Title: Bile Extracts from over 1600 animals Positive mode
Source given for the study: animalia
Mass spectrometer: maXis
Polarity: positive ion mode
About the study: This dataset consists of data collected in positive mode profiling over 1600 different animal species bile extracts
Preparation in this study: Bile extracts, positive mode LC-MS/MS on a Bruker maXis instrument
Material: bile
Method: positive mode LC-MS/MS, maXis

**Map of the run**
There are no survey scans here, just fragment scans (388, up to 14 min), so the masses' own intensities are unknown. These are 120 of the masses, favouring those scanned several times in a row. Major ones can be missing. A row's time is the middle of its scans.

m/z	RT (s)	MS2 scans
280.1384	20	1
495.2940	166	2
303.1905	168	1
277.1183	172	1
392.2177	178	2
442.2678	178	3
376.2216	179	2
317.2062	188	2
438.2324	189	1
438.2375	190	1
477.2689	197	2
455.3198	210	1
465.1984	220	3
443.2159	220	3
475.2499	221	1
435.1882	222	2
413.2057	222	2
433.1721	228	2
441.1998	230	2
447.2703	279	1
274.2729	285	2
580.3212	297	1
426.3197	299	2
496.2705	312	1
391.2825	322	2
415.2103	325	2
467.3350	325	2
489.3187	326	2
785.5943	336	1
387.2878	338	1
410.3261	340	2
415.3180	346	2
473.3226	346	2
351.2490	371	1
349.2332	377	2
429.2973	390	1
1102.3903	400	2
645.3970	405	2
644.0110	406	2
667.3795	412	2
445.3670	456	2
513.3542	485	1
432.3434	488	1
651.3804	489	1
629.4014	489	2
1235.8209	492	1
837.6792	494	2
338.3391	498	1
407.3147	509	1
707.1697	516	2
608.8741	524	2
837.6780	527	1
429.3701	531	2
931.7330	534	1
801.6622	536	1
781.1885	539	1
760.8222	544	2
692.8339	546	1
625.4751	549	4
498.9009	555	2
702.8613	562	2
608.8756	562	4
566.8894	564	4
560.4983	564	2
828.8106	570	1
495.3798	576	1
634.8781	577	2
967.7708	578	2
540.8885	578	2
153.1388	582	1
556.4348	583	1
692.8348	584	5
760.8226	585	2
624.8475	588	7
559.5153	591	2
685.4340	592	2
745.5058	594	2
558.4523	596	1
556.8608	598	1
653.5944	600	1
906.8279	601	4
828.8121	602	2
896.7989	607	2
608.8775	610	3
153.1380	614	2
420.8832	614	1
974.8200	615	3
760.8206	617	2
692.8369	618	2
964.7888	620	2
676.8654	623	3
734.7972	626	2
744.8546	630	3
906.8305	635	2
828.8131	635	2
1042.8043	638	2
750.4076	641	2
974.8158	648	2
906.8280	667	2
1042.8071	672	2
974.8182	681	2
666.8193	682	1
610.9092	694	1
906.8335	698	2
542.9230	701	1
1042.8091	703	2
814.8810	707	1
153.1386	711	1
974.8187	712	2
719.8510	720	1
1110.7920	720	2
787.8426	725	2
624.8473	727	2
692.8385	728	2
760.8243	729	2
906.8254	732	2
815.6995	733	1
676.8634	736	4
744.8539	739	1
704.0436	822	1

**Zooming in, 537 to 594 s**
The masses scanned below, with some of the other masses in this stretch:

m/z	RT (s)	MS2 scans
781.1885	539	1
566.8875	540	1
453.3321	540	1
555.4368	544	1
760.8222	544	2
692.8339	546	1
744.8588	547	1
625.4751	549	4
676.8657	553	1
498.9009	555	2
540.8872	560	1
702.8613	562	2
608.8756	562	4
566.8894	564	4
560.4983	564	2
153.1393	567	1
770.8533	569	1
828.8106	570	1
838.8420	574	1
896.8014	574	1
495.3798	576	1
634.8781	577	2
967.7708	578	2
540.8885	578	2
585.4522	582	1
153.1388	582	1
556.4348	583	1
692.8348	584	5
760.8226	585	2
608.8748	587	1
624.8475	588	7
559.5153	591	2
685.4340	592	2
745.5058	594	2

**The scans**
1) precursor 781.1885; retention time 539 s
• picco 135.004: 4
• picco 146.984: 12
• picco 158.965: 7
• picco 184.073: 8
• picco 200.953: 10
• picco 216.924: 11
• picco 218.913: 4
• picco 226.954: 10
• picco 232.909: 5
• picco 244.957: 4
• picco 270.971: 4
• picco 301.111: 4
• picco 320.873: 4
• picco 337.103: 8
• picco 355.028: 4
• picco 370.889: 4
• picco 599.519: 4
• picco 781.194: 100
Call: Likely siloxane background ion. A better scan would help confirm this.

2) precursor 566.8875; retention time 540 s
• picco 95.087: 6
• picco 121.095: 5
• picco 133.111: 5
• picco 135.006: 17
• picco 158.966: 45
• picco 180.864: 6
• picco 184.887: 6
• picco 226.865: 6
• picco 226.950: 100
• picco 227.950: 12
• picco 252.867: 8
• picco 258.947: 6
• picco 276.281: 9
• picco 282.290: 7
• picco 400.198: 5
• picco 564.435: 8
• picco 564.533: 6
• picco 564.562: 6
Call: Likely salt cluster ion.

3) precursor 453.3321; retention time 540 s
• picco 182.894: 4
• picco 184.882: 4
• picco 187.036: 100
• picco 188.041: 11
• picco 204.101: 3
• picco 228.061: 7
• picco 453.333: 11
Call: Best ion formula, uncertain: C28H46NaO3+.
Candidates for C28H46O3 [M+Na]+, with the chance of each: 11% Cc1c(O)cc2c(c1C=O)OC(C)(CCCC(C)CCCC(C)CCCC(C)C)CC2 | 10% Cc1cc(O)c(C=O)c2c1OC(C)(CCCC(C)CCCC(C)CCCC(C)C)CC2 | 6% CC(=O)c1c(O)ccc2c1OC(C)(CCCC(C)CCCC(C)CCCC(C)C)CC2 | 4% CC(=O)c1cc2c(cc1O)OC(C)(CCCC(C)CCCC(C)CCCC(C)C)CC2 | 69% not listed
Peak assignments: 187.036 C9H8NaO3+ | 453.333 precursor

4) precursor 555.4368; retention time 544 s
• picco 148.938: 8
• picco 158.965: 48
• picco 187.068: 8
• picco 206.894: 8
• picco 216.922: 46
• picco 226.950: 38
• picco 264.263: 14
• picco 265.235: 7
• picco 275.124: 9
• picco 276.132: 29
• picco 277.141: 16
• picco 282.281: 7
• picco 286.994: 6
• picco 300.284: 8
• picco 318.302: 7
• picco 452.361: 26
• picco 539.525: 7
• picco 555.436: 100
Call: Best ion formula, uncertain: C34H60NaO4+. This ion alone may not settle the call.

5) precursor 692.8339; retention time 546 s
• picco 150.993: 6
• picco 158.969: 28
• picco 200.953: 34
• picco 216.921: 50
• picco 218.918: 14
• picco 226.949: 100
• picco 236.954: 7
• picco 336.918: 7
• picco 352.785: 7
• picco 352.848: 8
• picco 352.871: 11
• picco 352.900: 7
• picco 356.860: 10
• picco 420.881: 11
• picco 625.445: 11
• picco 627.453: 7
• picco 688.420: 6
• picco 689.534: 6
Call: Likely inorganic or metal-containing ion.

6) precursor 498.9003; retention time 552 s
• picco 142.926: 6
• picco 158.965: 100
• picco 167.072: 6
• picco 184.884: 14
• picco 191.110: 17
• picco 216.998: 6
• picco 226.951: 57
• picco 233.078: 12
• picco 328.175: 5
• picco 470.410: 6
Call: Likely salt cluster ion. A better scan would help confirm this.

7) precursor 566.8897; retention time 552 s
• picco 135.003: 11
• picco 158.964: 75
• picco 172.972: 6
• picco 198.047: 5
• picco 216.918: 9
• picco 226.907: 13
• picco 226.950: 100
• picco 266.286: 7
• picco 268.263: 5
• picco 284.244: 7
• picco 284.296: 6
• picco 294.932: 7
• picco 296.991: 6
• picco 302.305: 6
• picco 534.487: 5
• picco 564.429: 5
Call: Likely salt cluster ion. A better scan would help confirm this.

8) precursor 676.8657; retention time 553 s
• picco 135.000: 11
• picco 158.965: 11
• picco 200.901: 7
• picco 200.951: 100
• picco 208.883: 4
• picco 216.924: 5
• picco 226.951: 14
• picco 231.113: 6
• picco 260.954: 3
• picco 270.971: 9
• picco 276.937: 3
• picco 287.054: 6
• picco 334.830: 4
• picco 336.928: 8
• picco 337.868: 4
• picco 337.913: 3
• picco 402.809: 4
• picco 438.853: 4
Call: Likely inorganic or metal-containing ion.

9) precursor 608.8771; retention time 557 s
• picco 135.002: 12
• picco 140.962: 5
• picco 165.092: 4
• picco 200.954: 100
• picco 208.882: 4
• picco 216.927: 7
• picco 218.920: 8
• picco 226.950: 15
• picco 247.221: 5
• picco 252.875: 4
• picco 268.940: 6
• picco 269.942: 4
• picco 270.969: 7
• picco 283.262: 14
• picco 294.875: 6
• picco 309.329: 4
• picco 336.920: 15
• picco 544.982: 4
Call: Likely inorganic or metal-containing ion.

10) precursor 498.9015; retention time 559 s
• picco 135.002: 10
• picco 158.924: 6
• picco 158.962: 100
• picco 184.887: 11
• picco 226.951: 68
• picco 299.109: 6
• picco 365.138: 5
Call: Likely salt cluster ion.

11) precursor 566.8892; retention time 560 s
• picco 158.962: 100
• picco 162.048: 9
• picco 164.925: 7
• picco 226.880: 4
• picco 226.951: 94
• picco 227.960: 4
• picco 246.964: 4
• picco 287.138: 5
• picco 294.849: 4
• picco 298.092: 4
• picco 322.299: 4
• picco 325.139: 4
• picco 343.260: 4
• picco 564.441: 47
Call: Likely salt cluster ion.

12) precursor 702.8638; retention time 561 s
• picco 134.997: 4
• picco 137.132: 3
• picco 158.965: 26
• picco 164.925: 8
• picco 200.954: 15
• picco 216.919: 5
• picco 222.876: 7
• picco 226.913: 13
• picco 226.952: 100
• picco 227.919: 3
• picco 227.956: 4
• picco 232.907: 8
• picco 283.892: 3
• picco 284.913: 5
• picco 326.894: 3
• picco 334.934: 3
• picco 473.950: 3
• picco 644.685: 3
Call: Likely salt cluster ion.

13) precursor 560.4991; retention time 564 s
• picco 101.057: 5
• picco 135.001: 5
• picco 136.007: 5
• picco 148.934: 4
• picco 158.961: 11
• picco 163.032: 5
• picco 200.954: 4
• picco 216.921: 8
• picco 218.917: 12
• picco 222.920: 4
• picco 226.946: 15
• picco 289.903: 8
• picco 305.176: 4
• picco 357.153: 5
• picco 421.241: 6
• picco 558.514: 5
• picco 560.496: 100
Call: Likely inorganic or metal-containing ion. A better scan would help confirm this.

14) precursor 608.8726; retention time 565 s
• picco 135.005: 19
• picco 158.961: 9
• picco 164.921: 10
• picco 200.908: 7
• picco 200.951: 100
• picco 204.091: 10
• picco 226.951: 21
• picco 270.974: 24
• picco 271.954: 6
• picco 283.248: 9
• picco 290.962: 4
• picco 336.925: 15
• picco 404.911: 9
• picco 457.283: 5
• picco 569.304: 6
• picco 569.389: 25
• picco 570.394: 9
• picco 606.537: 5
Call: Likely inorganic or metal-containing ion.

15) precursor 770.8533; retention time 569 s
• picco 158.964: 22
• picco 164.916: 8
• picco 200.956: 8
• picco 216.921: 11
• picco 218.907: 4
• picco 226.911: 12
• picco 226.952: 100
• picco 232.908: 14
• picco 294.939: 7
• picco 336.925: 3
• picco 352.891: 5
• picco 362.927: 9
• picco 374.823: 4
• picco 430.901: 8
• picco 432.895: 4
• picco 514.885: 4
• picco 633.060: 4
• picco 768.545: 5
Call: Likely salt cluster ion. A better scan would help confirm this.

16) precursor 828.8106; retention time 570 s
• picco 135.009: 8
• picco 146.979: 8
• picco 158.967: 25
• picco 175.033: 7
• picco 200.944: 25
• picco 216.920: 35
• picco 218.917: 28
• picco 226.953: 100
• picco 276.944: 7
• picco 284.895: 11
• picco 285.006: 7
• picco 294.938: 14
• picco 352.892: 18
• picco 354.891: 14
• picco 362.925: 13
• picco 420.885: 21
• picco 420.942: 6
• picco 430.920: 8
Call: Likely salt cluster ion: C11H11O22ClNa13+. A better scan would help confirm this.

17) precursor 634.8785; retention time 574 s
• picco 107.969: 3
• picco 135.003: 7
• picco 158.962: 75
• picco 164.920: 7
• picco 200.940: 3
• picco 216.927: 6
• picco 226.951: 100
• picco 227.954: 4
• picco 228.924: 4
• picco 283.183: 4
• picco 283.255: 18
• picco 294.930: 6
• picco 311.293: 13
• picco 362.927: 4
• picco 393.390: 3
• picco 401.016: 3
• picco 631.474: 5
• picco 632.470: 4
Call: Likely salt cluster ion.

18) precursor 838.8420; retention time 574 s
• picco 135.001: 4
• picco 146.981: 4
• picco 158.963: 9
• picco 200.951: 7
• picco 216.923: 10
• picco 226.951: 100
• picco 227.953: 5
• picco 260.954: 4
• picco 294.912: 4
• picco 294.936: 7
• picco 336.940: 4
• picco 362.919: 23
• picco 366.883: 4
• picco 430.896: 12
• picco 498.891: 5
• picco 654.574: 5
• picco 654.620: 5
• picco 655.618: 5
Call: Likely salt cluster ion. A better scan would help confirm this.

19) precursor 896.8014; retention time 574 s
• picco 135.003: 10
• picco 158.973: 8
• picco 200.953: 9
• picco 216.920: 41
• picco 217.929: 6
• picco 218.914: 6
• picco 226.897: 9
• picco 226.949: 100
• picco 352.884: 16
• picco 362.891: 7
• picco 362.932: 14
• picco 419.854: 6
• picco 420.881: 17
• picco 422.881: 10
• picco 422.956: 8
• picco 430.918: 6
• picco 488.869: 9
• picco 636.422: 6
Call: Likely salt cluster ion: C12H12O24ClNa14+. A better scan would help confirm this.

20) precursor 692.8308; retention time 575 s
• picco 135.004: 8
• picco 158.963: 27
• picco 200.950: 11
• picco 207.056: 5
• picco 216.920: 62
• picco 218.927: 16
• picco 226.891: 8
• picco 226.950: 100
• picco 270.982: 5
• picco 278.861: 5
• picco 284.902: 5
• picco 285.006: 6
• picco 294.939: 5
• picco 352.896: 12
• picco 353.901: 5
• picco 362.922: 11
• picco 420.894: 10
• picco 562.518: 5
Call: Likely inorganic or metal-containing ion.

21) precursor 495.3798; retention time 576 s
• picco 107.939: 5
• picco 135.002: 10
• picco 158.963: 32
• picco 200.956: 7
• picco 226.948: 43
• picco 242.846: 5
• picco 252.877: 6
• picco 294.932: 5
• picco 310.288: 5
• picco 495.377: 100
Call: Best ion formula, uncertain: C31H52NaO3+. This ion alone may not settle the call.

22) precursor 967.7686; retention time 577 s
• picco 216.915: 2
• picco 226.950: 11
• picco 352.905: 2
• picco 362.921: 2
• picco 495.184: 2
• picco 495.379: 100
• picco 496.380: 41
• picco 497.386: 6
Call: Tentatively alpha-TOCHOPHERYL ACETATE, CC(=O)Oc1c(C)c(C)c2c(c1C)CCC(C)(CCCC(C)CCCC(C)CCCC(C)C)O2 or a related isomer (C31H52O3, [2M+Na]+). This ion alone may not settle the call.

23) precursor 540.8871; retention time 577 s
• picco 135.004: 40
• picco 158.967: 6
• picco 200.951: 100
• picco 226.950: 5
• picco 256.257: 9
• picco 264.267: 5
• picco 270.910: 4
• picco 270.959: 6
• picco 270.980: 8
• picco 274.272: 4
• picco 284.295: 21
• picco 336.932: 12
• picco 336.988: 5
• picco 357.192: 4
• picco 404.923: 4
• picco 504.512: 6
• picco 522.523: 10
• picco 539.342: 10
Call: Likely inorganic or metal-containing ion.

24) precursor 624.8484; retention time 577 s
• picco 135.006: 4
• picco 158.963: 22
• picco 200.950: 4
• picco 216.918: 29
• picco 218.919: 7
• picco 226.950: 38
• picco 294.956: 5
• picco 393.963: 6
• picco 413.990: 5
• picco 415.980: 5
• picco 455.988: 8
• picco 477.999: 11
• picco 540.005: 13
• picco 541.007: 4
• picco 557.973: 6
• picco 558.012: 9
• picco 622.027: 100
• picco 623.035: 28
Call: Likely inorganic or metal-containing ion. A better scan would help confirm this.

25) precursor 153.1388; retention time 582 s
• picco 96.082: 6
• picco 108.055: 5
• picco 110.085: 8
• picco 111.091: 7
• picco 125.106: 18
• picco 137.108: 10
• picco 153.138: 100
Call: Ion formula C9H17N2+; adduct and structure open. A better scan would help confirm this.
Peak assignments: 96.082 C6H10N+ (C3H7N lost) | 111.091 C6H11N2+ (C3H6 lost) | 125.106 C7H13N2+ (C2H4 lost) | 137.108 C8H13N2+ (CH4 lost) | 153.138 precursor

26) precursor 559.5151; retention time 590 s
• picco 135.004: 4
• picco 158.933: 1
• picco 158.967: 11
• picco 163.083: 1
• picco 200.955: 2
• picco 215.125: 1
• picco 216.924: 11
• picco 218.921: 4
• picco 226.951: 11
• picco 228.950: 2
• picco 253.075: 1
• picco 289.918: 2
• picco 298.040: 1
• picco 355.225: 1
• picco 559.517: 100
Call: Likely inorganic or metal-containing ion.

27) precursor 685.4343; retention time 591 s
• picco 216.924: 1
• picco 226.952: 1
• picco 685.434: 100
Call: Ion formula C42H63NaO4P+; adduct and structure open. This ion alone may not settle the call.

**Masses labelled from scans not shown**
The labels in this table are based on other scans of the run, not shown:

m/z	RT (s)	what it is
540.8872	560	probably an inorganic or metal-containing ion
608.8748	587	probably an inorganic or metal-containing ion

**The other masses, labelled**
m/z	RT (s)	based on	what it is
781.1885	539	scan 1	probably a siloxane background ion
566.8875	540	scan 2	probably a salt cluster ion
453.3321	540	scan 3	tentatively C28H46NaO3+
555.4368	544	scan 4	tentatively C34H60NaO4+
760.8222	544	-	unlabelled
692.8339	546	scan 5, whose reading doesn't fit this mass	unlabelled
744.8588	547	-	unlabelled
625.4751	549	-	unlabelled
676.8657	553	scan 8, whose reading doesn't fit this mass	unlabelled
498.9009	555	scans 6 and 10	probably a salt cluster ion
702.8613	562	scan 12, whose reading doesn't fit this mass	unlabelled
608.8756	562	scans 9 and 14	probably an inorganic or metal-containing ion
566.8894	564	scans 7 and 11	probably a salt cluster ion
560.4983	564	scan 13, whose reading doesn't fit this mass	unlabelled
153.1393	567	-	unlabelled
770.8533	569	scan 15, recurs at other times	probably a salt cluster ion (perhaps background, or a peak's tail)
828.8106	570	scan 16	probably a salt cluster ion
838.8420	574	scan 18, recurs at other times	probably a salt cluster ion (perhaps background, or a peak's tail)
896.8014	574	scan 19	probably a salt cluster ion
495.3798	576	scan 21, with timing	probably [M+Na]+ of the molecule that gives 967.7708 (tentatively alpha-TOCHOPHERYL ACETATE or an isomer)
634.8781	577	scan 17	probably a salt cluster ion
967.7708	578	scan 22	tentatively alpha-TOCHOPHERYL ACETATE or an isomer, C31H52O3 [2M+Na]+
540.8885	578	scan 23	probably an inorganic or metal-containing ion
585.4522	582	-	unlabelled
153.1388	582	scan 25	probably C9H17N2+
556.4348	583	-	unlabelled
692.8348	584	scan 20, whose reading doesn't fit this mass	unlabelled
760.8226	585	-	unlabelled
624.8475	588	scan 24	probably an inorganic or metal-containing ion
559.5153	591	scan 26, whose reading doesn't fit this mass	unlabelled
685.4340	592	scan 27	probably C42H63NaO4P+
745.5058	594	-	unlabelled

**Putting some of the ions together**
- At 578 s, 2 masses probably come from one molecule, tentatively alpha-TOCHOPHERYL ACETATE or an isomer (C31H52O3): 967.7708 [2M+Na]+ and 495.3798 [M+Na]+.